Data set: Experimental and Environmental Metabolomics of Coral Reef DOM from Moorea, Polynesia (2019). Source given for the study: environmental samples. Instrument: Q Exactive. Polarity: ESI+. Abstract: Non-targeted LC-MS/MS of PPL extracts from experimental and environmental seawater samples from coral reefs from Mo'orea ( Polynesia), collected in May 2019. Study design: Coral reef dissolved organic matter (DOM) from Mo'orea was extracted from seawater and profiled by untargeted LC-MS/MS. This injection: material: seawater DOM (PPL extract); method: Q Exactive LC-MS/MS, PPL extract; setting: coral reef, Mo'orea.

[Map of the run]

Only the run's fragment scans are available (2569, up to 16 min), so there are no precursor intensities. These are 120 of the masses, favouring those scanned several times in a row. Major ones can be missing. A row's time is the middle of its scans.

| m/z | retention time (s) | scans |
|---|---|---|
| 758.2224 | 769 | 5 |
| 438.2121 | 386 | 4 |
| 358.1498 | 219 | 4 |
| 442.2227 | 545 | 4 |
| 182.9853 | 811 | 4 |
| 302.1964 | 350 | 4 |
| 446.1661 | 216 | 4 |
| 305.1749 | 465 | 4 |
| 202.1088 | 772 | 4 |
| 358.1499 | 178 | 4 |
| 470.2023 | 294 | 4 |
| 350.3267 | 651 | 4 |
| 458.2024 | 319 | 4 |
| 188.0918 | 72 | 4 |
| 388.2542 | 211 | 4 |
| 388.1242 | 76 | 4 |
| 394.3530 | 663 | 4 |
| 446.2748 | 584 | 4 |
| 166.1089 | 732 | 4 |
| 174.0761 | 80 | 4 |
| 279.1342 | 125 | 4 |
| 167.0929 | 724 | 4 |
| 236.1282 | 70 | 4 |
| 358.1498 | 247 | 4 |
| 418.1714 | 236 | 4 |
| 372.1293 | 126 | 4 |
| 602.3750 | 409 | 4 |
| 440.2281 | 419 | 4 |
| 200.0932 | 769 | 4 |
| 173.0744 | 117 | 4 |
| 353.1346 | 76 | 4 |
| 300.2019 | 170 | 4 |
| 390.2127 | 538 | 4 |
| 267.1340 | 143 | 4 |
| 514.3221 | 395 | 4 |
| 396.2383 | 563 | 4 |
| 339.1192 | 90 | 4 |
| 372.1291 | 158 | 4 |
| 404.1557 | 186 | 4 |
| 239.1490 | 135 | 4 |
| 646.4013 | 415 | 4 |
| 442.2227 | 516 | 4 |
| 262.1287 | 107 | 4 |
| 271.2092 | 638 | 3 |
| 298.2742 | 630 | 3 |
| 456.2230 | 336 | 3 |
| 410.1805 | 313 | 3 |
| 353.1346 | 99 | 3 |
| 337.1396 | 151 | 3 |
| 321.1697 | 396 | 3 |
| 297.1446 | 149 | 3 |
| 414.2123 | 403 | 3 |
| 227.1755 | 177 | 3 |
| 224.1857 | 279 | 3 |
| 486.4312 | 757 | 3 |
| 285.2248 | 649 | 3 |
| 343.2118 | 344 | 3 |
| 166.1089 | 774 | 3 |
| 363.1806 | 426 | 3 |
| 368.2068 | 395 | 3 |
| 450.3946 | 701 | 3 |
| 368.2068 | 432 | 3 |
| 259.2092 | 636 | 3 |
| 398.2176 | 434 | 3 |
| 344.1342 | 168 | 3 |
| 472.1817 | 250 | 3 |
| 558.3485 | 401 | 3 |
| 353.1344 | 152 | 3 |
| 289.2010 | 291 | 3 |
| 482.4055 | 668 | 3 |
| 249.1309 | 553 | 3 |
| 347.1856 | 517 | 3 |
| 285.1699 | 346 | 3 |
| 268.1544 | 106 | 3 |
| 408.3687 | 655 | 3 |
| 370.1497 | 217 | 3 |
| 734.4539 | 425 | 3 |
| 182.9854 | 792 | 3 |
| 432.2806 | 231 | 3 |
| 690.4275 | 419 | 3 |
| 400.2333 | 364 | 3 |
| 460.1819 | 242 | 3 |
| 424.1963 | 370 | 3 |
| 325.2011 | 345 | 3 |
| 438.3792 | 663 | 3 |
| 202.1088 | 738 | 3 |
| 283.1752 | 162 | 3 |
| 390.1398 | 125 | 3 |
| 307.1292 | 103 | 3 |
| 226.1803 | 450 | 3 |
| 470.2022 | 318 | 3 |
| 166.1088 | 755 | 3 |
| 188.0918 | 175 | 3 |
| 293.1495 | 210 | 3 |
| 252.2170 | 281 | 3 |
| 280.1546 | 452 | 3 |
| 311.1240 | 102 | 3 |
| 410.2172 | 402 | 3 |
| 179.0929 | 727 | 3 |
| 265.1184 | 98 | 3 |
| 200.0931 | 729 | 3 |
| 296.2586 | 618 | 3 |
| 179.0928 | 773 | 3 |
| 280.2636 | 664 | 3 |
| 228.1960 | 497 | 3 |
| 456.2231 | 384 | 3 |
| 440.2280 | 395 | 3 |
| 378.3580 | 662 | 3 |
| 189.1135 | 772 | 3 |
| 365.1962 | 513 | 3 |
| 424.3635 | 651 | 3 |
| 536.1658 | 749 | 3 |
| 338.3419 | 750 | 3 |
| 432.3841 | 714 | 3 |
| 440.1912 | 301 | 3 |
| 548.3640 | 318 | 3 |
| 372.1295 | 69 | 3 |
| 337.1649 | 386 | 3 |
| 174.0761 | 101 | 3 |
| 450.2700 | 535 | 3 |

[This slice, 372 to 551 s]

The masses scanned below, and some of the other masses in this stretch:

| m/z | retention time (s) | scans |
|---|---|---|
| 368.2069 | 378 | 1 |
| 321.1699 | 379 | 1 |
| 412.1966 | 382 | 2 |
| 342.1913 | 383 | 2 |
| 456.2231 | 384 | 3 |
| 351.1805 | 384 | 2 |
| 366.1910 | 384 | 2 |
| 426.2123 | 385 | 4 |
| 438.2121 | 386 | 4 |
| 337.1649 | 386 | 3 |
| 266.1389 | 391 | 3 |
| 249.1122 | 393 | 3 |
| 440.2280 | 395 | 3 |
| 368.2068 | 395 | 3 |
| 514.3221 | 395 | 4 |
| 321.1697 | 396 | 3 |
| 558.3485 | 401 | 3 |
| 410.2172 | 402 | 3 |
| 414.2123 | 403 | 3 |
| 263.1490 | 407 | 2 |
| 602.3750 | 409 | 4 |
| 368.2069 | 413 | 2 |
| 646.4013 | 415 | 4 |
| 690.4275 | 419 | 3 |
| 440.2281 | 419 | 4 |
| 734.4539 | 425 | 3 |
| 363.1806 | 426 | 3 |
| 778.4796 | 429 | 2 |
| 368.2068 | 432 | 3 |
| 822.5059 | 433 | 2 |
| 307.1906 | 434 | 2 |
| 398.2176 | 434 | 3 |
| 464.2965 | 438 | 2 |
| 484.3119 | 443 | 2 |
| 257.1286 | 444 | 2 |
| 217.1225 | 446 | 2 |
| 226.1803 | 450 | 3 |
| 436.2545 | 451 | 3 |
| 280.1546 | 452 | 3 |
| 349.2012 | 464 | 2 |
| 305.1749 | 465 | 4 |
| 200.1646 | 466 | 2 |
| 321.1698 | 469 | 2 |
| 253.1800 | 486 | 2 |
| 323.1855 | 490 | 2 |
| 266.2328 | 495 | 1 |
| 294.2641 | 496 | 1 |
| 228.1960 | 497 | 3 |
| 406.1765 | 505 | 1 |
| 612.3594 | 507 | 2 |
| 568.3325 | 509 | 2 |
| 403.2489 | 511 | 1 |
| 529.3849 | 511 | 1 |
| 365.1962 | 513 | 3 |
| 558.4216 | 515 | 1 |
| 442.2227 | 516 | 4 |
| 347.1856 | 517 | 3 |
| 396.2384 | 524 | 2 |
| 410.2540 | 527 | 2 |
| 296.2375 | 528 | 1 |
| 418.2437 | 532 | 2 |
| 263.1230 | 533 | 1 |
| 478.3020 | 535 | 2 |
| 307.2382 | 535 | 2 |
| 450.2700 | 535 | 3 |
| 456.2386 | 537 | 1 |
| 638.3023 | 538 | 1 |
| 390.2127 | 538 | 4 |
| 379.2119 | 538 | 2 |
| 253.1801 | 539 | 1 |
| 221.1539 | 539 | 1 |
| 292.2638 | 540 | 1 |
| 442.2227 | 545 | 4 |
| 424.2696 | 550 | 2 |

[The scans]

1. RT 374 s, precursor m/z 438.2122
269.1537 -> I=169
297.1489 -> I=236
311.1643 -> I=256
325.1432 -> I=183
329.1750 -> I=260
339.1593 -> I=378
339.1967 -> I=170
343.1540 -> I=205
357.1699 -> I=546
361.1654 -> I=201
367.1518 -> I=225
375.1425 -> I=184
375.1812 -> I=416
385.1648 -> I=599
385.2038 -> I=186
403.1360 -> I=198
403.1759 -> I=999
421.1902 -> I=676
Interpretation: C22H32NO8+; most likely C22H28O8 as [M+NH4]+. No structure assigned. Estimated probability 0.96.
Peaks: 269.1537 C18H21O2+; 297.1489 C19H21O3+; 311.1643 C20H23O3+; 325.1432 C20H21O4+; 329.1750 C20H25O4+; 339.1593 C21H23O4+; 343.1540 C20H23O5+; 357.1699 C21H25O5+; 361.1654 C20H25O6+ loss of C2H7NO2; 375.1812 C21H27O6+ loss of CH5NO2; 385.1648 C22H25O6+ loss of 2 H2O + NH3; 403.1759 C22H27O7+ loss of H2O + NH3

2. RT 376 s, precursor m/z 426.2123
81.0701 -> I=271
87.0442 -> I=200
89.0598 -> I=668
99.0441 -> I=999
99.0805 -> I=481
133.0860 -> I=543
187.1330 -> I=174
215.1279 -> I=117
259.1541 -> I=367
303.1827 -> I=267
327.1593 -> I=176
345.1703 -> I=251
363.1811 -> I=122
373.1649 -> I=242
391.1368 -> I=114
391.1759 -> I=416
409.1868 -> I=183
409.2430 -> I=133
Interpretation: Composition C21H32NO8+; not identified further. Estimated probability 1.00.
Peaks: 81.0701 C6H9+; 87.0442 C4H7O2+; 89.0598 C4H9O2+; 99.0441 C5H7O2+; 99.0805 C6H11O+; 133.0860 C6H13O3+; 187.1330 C10H19O3+; 215.1279 C11H19O4+; 259.1541 C13H23O5+; 303.1827 C18H25NO3+•; 327.1593 C20H23O4+; 345.1703 C20H25O5+; 363.1811 C20H27O6+ loss of CH5NO2; 373.1649 C21H25O6+ loss of 2 H2O + NH3; 391.1759 C21H27O7+ loss of H2O + NH3; 409.1868 C21H29O8+ loss of NH3

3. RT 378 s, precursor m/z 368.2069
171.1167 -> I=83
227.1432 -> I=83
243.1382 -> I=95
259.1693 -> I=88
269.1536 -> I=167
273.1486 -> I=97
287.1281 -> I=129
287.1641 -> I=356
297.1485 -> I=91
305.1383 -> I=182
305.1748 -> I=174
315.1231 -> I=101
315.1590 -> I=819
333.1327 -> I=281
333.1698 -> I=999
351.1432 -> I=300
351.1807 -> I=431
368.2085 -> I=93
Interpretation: C19H30NO6+; most likely C19H26O6 as [M+NH4]+. No structure assigned. Estimated probability 0.99.
Peaks: 171.1167 C13H15+; 227.1432 C16H19O+; 243.1382 C16H19O2+; 259.1693 C17H23O2+; 269.1536 C18H21O2+; 273.1486 C17H21O3+; 287.1281 C17H19O4+; 287.1641 C18H23O3+; 297.1485 C19H21O3+; 305.1383 C17H21O5+; 305.1748 C18H25O4+ loss of CH5NO2; 315.1590 C19H23O4+ loss of 2 H2O + NH3; 333.1698 C19H25O5+ loss of H2O + NH3; 351.1807 C19H27O6+ loss of NH3; 368.2085 C19H30NO6+ precursor

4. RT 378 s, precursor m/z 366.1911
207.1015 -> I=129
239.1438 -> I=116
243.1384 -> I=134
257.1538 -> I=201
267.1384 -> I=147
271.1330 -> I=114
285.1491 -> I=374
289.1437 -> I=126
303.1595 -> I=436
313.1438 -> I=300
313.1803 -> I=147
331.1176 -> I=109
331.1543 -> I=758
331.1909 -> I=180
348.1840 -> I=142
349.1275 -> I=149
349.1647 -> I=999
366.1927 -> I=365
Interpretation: Composition C19H28NO6+; not identified further. Estimated probability 1.00.
Peaks: 207.1015 C12H15O3+; 239.1438 C17H19O+; 243.1384 C16H19O2+; 257.1538 C17H21O2+; 267.1384 C18H19O2+; 271.1330 C17H19O3+; 285.1491 C18H21O3+; 289.1437 C17H21O4+ loss of C2H7NO2; 303.1595 C18H23O4+ loss of CH5NO2; 313.1438 C19H21O4+ loss of 2 H2O + NH3; 331.1543 C19H23O5+ loss of H2O + NH3; 349.1647 C19H25O6+ loss of NH3; 366.1927 C19H28NO6+ precursor

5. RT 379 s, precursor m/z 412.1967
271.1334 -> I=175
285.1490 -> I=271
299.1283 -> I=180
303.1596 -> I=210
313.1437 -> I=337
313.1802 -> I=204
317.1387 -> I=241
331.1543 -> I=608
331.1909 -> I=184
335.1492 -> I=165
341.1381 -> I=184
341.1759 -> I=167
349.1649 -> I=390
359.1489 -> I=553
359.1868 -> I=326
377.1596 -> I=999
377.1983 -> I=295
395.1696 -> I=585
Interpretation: C20H30NO8+; most likely C20H26O8 as [M+NH4]+. No structure assigned. Estimated probability 0.98.
Peaks: 271.1334 C17H19O3+; 285.1490 C18H21O3+; 299.1283 C18H19O4+; 303.1596 C18H23O4+; 313.1437 C19H21O4+; 317.1387 C18H21O5+; 331.1543 C19H23O5+; 335.1492 C18H23O6+ loss of C2H7NO2; 341.1381 C20H21O5+; 349.1649 C19H25O6+ loss of CH5NO2; 359.1489 C20H23O6+ loss of 2 H2O + NH3; 377.1596 C20H25O7+ loss of H2O + NH3; 395.1696 C20H27O8+ loss of NH3

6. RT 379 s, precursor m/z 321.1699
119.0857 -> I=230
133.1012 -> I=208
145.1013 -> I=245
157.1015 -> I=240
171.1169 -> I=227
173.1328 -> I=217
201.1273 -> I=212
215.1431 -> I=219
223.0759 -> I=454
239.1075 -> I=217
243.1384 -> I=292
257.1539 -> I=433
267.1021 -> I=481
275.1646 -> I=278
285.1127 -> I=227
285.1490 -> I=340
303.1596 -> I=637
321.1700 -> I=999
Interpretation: Composition C18H25O5+; not identified further. Estimated probability 1.00.
Peaks: 119.0857 C9H11+; 133.1012 C10H13+; 145.1013 C11H13+; 157.1015 C12H13+; 171.1169 C13H15+; 173.1328 C13H17+; 201.1273 C14H17O+; 215.1431 C15H19O+; 223.0759 C15H11O2+; 239.1075 C16H15O2+; 243.1384 C16H19O2+ loss of C2H6O3; 257.1539 C17H21O2+ loss of CH2O2 + H2O; 275.1646 C17H23O3+ loss of CH2O2; 285.1490 C18H21O3+ loss of 2 H2O; 303.1596 C18H23O4+ loss of H2O; 321.1700 C18H25O5+ precursor

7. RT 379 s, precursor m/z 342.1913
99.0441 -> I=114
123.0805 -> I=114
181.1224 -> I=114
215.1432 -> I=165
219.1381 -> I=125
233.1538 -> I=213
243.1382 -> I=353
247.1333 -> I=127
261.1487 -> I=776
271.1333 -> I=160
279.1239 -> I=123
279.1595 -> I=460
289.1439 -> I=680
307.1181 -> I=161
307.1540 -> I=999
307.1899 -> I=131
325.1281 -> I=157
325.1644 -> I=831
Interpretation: C17H28NO6+; most likely C17H24O6 as [M+NH4]+. No structure assigned. Estimated probability 0.99.
Peaks: 99.0441 C5H7O2+; 123.0805 C8H11O+; 181.1224 C11H17O2+; 215.1432 C15H19O+; 219.1381 C14H19O2+; 233.1538 C15H21O2+; 243.1382 C16H19O2+; 247.1333 C15H19O3+; 261.1487 C16H21O3+; 271.1333 C17H19O3+; 279.1239 C15H19O5+; 279.1595 C16H23O4+ loss of CH5NO2; 289.1439 C17H21O4+ loss of 2 H2O + NH3; 307.1540 C17H23O5+ loss of H2O + NH3; 325.1644 C17H25O6+ loss of NH3

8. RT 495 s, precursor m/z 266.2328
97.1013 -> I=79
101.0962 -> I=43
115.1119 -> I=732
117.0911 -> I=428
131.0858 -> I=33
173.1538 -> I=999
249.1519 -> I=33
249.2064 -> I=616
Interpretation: [M+NH4]+ of C13H28O4, probably Tri(propylene glycol) butyl ether, CCCCOCC(C)OCC(C)OCC(C)O. Estimated probability 0.71.
Peaks: 97.1013 C7H13+; 101.0962 C6H13O+; 115.1119 C7H15O+ (*C(C)COCCCC); 117.0911 C6H13O2+ (*CC(C)OCC(C)O); 173.1538 C10H21O2+ (*C(C)COC(C)COCCCC); 249.2064 C13H29O4+ loss of NH3
Chance of each structure for C13H28O4 [M+NH4]+: Tri(propylene glycol) butyl ether, CCCCOCC(C)OCC(C)OCC(C)O, p=0.71; 3-[3-(3-butoxypropoxy)propoxy]propan-1-ol, CCCCOCCCOCCCOCCCO, p=0.08; not listed, p=0.21

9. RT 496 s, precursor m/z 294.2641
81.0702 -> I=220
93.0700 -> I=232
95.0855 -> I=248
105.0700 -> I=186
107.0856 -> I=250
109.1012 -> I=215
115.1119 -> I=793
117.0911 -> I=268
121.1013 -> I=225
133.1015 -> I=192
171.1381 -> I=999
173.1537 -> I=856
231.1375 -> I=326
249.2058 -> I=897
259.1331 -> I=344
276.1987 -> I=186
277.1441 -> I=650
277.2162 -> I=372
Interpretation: C15H36NO4+; most likely C15H32O4 as [M+NH4]+. No structure assigned.

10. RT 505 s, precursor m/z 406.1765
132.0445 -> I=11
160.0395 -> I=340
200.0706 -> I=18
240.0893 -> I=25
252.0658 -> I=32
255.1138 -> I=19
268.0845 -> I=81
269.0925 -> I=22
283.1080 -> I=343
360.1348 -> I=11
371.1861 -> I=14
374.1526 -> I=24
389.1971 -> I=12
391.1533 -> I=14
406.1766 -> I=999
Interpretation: C23H24N3O4+; most likely C23H23N3O4 as [M+H]+. No structure assigned. Estimated probability 0.88.
Peaks: 160.0395 C9H6NO2+; 200.0706 C12H10NO2+; 252.0658 C15H10NO3+; 255.1138 C15H15N2O2+; 268.0845 C15H12N2O3+•; 269.0925 C15H13N2O3+; 283.1080 C16H15N2O3+; 406.1766 C23H24N3O4+ precursor

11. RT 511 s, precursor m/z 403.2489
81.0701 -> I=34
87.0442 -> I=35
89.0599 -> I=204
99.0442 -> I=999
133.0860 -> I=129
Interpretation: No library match. Tentative formulas, best first: C24H35O5+, score 0.53. The first would be C24H34O5 as [M+H]+. By mass alone: 133.0860 C6H13O3+, 99.0442 C5H7O2+, 89.0599 C4H9O2+.

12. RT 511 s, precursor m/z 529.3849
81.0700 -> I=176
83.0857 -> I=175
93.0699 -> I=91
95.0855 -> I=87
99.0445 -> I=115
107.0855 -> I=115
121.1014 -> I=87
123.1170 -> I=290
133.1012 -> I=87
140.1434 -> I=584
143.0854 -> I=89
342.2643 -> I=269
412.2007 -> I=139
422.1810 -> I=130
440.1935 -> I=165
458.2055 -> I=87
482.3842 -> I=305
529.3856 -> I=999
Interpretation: C28H53N2O7+; most likely C28H52N2O7 as [M+H]+. No structure assigned. Estimated probability 0.82.
Peaks: 81.0700 C6H9+; 83.0857 C6H11+; 93.0699 C7H9+; 95.0855 C7H11+; 99.0445 C5H7O2+; 107.0855 C8H11+; 121.1014 C9H13+; 123.1170 C9H15+; 133.1012 C10H13+; 140.1434 C9H18N+; 143.0854 C11H11+; 342.2643 C19H36NO4+; 529.3856 C28H53N2O7+ precursor

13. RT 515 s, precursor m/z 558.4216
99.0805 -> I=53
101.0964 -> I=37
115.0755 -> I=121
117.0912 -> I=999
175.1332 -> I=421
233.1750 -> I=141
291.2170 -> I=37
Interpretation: Tentatively PPG (9), CC(O)COC(C)COC(C)COC(C)COC(C)COC(C)COC(C)COC(C)COC(C)CO (C27H56O10, [M+NH4]+). Estimated probability 0.66.
Peaks: 99.0805 C6H11O+; 115.0755 C6H11O2+; 117.0912 C6H13O2+; 175.1332 C9H19O3+; 233.1750 C12H25O4+
Chance of each structure for C27H56O10 [M+NH4]+: PPG (9), CC(O)COC(C)COC(C)COC(C)COC(C)COC(C)COC(C)COC(C)COC(C)CO, p=0.66; not listed, p=0.34

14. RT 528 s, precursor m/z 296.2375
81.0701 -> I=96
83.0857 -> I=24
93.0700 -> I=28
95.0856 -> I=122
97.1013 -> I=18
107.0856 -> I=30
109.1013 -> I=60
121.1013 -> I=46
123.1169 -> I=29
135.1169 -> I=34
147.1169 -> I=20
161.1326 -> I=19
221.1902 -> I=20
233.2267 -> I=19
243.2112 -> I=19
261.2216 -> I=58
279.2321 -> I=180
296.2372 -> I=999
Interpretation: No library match. No confident formula. By mass alone: 161.1326 C12H17+, 147.1169 C11H15+, 135.1169 C10H15+, 123.1169 C9H15+, 121.1013 C9H13+, 109.1013 C8H13+, 107.0856 C8H11+, 97.1013 C7H13+, 95.0856 C7H11+, 93.0700 C7H9+, 83.0857 C6H11+, 81.0701 C6H9+.

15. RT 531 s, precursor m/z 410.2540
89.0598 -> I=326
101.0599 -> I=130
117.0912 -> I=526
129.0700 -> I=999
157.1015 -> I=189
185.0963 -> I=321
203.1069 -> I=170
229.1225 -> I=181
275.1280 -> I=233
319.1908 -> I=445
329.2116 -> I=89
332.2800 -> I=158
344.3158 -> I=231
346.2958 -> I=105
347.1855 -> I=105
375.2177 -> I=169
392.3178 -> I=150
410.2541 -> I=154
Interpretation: C22H36NO6+; most likely C22H32O6 as [M+NH4]+. No structure assigned. Estimated probability 0.81.
Peaks: 101.0599 C5H9O2+; 117.0912 C6H13O2+; 129.0700 C10H9+; 157.1015 C12H13+; 185.0963 C13H13O+; 203.1069 C13H15O2+; 319.1908 C19H27O4+ loss of C3H9NO2; 329.2116 C21H29O3+; 347.1855 C20H27O5+; 375.2177 C22H31O5+ loss of H2O + NH3; 410.2541 C22H36NO6+ precursor

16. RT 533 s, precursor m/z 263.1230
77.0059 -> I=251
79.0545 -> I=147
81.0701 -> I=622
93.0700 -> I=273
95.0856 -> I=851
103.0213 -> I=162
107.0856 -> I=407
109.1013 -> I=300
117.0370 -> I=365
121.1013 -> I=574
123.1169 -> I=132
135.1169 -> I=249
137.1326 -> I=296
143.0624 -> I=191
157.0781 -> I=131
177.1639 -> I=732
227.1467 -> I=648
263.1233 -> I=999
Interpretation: Tentative composition C13H24ClOS+. Estimated probability 0.53.
Peaks: 77.0059 C2H5OS+; 79.0545 C6H7+; 81.0701 C6H9+; 93.0700 C7H9+; 95.0856 C7H11+; 103.0213 C4H7OS+; 107.0856 C8H11+; 109.1013 C8H13+; 117.0370 C5H9OS+; 121.1013 C9H13+; 123.1169 C9H15+; 135.1169 C10H15+; 137.1326 C10H17+; 143.0624 C8H12Cl+; 157.0781 C9H14Cl+; 177.1639 C13H21+; 227.1467 C13H23OS+ loss of HCl; 263.1233 C13H24ClOS+ precursor

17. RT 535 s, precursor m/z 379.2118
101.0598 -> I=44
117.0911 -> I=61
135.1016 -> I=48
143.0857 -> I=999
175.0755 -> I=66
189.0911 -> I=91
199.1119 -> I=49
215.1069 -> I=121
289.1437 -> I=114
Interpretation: C21H31O6+; most likely C21H30O6 as [M+H]+. No structure assigned. Estimated probability 0.87.
Peaks: 101.0598 C5H9O2+; 117.0911 C6H13O2+; 135.1016 C6H15O3+; 143.0857 C11H11+; 175.0755 C11H11O2+; 189.0911 C12H13O2+; 199.1119 C14H15O+; 215.1069 C14H15O2+; 289.1437 C17H21O4+ loss of C4H10O2

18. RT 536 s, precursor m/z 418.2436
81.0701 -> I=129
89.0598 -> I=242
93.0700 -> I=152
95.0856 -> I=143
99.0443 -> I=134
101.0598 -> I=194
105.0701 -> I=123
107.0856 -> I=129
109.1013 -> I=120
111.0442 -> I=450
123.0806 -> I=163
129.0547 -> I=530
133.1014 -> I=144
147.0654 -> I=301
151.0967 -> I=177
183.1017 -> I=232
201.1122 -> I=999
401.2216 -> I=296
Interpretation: Composition C20H36NO8+; not identified further. Estimated probability 1.00.
Peaks: 81.0701 C6H9+; 89.0598 C4H9O2+; 93.0700 C7H9+; 95.0856 C7H11+; 99.0443 C5H7O2+; 101.0598 C5H9O2+; 105.0701 C8H9+; 107.0856 C8H11+; 109.1013 C8H13+; 111.0442 C6H7O2+; 123.0806 C8H11O+; 129.0547 C6H9O3+; 133.1014 C10H13+; 147.0654 C6H11O4+; 151.0967 C6H15O4+; 183.1017 C10H15O3+; 201.1122 C10H17O4+

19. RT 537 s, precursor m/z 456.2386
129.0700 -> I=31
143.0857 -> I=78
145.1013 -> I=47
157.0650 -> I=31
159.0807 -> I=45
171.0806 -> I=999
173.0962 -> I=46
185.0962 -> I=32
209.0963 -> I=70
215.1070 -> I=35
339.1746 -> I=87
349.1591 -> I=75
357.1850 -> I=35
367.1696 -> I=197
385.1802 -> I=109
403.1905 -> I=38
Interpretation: C26H34NO6+; most likely C26H30O6 as [M+NH4]+. No structure assigned. Estimated probability 0.91.
Peaks: 143.0857 C11H11+; 145.1013 C11H13+; 159.0807 C11H11O+; 171.0806 C12H11O+; 173.0962 C12H13O+; 209.0963 C15H13O+; 339.1746 C25H23O+; 367.1696 C26H23O2+; 385.1802 C26H25O3+

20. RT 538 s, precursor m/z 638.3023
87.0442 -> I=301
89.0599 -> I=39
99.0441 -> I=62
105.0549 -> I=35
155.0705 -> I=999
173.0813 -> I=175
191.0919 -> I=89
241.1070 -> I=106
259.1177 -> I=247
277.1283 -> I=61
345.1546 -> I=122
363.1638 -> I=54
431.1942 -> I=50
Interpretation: [M+NH4]+ of C28H44O15, probably CC(O)CC(=O)OC(C)CC(=O)OC(C)CC(=O)OC(C)CC(=O)OC(C)CC(=O)OC(C)CC(=O)OC(C)CC(=O)O. Estimated probability 0.74. Likely class: Carboxylic acids and derivatives.
Peaks: 87.0442 C4H7O2+; 99.0441 C5H7O2+; 155.0705 C8H11O3+; 173.0813 C8H13O4+; 191.0919 C8H15O5+; 241.1070 C12H17O5+; 259.1177 C12H19O6+; 277.1283 C12H21O7+; 345.1546 C16H25O8+
Chance of each structure for C28H44O15 [M+NH4]+: CC(O)CC(=O)OC(C)CC(=O)OC(C)CC(=O)OC(C)CC(=O)OC(C)CC(=O)OC(C)CC(=O)OC(C)CC(=O)O, p=0.74; not listed, p=0.26

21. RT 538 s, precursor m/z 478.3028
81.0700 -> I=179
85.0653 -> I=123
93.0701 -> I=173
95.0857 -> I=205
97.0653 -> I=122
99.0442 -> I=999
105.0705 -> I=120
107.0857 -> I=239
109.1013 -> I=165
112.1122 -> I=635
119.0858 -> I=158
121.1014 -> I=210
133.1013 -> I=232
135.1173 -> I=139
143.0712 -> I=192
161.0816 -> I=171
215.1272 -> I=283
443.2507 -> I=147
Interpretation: Tentative composition C23H44NO9+. Estimated probability 0.56.
Peaks: 81.0700 C6H9+; 85.0653 C5H9O+; 93.0701 C7H9+; 95.0857 C7H11+; 97.0653 C6H9O+; 99.0442 C5H7O2+; 105.0705 C8H9+; 107.0857 C8H11+; 109.1013 C8H13+; 119.0858 C9H11+; 121.1014 C9H13+; 133.1013 C10H13+; 135.1173 C10H15+; 143.0712 C7H11O3+; 161.0816 C7H13O4+; 215.1272 C11H19O4+

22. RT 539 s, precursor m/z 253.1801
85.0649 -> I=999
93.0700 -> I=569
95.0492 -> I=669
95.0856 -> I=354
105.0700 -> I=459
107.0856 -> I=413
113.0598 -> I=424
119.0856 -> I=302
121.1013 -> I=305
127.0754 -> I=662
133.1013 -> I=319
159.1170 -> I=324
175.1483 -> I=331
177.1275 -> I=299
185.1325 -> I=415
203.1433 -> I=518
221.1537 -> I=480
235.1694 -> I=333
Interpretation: C15H25O3+; most likely C15H24O3 as [M+H]+. No structure assigned. Estimated probability 0.84.
Peaks: 85.0649 C5H9O+; 93.0700 C7H9+; 95.0492 C6H7O+; 95.0856 C7H11+; 105.0700 C8H9+; 107.0856 C8H11+; 113.0598 C6H9O2+; 119.0856 C9H11+; 121.1013 C9H13+; 127.0754 C7H11O2+; 133.1013 C10H13+; 159.1170 C12H15+; 175.1483 C13H19+ loss of C2H6O3; 177.1275 C12H17O+ loss of C3H8O2; 185.1325 C14H17+; 203.1433 C14H19O+; 221.1537 C14H21O2+ loss of CH4O; 235.1694 C15H23O2+ loss of H2O

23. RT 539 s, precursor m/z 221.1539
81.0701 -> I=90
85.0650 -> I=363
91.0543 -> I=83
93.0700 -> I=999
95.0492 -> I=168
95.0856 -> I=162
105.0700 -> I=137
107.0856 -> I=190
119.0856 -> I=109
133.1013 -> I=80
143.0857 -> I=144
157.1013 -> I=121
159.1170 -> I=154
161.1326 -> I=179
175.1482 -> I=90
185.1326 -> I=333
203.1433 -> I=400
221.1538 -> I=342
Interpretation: Composition C14H21O2+; not identified further. Estimated probability 0.99.
Peaks: 81.0701 C6H9+; 85.0650 C5H9O+; 91.0543 C7H7+; 93.0700 C7H9+; 95.0492 C6H7O+; 95.0856 C7H11+; 105.0700 C8H9+; 107.0856 C8H11+; 119.0856 C9H11+; 133.1013 C10H13+ loss of C4H8O2; 143.0857 C11H11+; 157.1013 C12H13+; 159.1170 C12H15+ loss of C2H6O2; 161.1326 C12H17+ loss of C2H4O2; 175.1482 C13H19+ loss of CH2O2; 185.1326 C14H17+ loss of 2 H2O; 203.1433 C14H19O+ loss of H2O; 221.1538 C14H21O2+ precursor

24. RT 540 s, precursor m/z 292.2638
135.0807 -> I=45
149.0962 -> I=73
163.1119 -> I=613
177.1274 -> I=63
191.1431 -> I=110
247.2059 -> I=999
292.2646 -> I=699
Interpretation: Composition C19H34NO+; not identified further. Estimated probability 1.00.
Peaks: 135.0807 C9H11O+; 149.0962 C10H13O+; 163.1119 C11H15O+; 177.1274 C12H17O+; 191.1431 C13H19O+; 247.2059 C17H27O+ loss of C2H7N; 292.2646 C19H34NO+ precursor

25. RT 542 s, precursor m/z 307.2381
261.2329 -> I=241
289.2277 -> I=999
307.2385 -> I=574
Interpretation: Composition C18H31N2O2+; not identified further. Estimated probability 0.99.
Peaks: 261.2329 C17H29N2+ loss of CH2O2; 289.2277 C18H29N2O+ loss of H2O; 307.2385 C18H31N2O2+ precursor

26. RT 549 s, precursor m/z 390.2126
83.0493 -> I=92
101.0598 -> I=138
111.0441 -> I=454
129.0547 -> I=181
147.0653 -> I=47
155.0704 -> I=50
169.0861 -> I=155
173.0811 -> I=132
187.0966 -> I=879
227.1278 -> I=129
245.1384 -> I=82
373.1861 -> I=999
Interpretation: Composition C18H32NO8+; not identified further. Estimated probability 1.00.
Peaks: 83.0493 C5H7O+; 101.0598 C5H9O2+; 111.0441 C6H7O2+; 129.0547 C6H9O3+; 147.0653 C6H11O4+; 155.0704 C8H11O3+; 169.0861 C9H13O3+; 173.0811 C8H13O4+; 187.0966 C9H15O4+; 227.1278 C12H19O4+; 245.1384 C12H21O5+; 373.1861 C18H29O8+ loss of NH3

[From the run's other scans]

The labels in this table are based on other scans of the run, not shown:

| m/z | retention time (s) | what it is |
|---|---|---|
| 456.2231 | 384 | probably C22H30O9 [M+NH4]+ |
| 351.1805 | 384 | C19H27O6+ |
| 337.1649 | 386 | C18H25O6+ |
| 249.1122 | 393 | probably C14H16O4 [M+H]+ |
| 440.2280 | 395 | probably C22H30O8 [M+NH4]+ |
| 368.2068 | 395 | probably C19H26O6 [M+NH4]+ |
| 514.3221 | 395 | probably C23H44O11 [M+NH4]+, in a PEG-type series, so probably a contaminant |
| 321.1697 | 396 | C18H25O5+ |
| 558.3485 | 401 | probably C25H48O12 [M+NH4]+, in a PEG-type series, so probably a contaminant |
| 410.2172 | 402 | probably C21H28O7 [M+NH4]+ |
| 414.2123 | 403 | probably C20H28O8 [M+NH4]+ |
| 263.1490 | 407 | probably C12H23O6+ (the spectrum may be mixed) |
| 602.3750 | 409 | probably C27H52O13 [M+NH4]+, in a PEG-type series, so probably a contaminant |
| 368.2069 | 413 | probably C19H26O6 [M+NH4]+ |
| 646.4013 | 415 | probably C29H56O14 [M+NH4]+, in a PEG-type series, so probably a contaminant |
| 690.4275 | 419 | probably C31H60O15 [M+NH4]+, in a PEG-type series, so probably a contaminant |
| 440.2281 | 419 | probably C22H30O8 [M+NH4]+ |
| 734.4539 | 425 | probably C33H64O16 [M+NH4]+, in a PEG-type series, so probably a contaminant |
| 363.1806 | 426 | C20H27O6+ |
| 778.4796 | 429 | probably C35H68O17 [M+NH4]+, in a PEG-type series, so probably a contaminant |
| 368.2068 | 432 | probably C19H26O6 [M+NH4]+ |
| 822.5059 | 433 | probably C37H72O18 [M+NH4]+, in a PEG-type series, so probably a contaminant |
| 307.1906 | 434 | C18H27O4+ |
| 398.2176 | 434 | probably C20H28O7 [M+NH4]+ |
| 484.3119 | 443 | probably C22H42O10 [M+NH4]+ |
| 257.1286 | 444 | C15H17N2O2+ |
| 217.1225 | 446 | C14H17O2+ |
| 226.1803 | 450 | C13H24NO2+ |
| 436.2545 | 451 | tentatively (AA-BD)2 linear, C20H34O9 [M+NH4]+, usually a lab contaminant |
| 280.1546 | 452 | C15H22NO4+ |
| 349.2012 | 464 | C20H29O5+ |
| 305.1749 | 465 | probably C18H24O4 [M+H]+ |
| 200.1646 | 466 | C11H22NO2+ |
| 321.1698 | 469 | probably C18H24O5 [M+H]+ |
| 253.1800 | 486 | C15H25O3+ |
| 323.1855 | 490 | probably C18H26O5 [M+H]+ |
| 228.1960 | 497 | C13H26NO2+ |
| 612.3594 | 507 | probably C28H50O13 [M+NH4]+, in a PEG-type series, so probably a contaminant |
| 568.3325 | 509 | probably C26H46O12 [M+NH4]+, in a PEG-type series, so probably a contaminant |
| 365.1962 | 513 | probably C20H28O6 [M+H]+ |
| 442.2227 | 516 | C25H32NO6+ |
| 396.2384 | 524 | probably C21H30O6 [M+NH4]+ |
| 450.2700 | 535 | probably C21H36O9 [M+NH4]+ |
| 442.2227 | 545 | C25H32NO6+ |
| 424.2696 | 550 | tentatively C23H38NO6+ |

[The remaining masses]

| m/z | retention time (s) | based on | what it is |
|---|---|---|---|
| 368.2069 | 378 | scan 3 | probably C19H26O6 [M+NH4]+ |
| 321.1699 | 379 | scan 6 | C18H25O5+ |
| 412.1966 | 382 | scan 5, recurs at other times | probably C20H26O8 [M+NH4]+ (perhaps background, or a peak's tail) |
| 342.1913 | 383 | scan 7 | probably C17H24O6 [M+NH4]+ |
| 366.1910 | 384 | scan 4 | C19H28NO6+ |
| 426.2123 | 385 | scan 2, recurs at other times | C21H32NO8+ (perhaps background, or a peak's tail) |
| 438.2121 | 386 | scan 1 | probably C22H28O8 [M+NH4]+ |
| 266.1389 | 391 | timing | probably [M+NH4]+ of the molecule that gives 249.1122 (C14H16O4) |
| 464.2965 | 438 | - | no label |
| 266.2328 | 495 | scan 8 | likely Tri(propylene glycol) butyl ether, C13H28O4 [M+NH4]+, usually a lab contaminant |
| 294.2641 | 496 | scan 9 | probably C15H32O4 [M+NH4]+ |
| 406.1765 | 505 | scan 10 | probably C23H23N3O4 [M+H]+ |
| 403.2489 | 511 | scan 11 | no label |
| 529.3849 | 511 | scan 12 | probably C28H52N2O7 [M+H]+ |
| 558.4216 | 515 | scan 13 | tentatively PPG (9), C27H56O10 [M+NH4]+, usually a lab contaminant |
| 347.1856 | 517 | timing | probably [M+H-H2O]+ of the molecule that gives 365.1962 (C20H28O6) |
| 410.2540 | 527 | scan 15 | probably C22H32O6 [M+NH4]+ |
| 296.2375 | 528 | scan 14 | no label |
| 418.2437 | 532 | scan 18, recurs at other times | C20H36NO8+ (perhaps background, or a peak's tail) |
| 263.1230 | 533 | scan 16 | tentatively C13H24ClOS+ |
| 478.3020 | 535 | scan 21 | tentatively C23H44NO9+ |
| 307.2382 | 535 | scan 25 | C18H31N2O2+ |
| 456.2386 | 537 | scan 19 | probably C26H30O6 [M+NH4]+ |
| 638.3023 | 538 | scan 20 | likely CC(O)CC(=O)OC(C)CC(=O)OC(C)CC(=O)OC(C)CC(=O)OC(C)CC(=O)OC(C)CC(=O)OC(C)CC(=O)O, C28H44O15 [M+NH4]+, usually a lab contaminant |
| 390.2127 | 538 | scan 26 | C18H32NO8+ |
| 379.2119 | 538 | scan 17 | probably C21H30O6 [M+H]+ |
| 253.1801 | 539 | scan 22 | probably C15H24O3 [M+H]+ |
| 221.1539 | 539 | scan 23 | C14H21O2+ |
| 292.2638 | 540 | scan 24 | C19H34NO+ |

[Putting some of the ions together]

- At 393 s, 2 masses probably come from one molecule, C14H16O4: 249.1122 [M+H]+ and 266.1389 [M+NH4]+.
- At 513 s, 2 masses probably come from one molecule, C20H28O6: 365.1962 [M+H]+ and 347.1856 [M+H-H2O]+.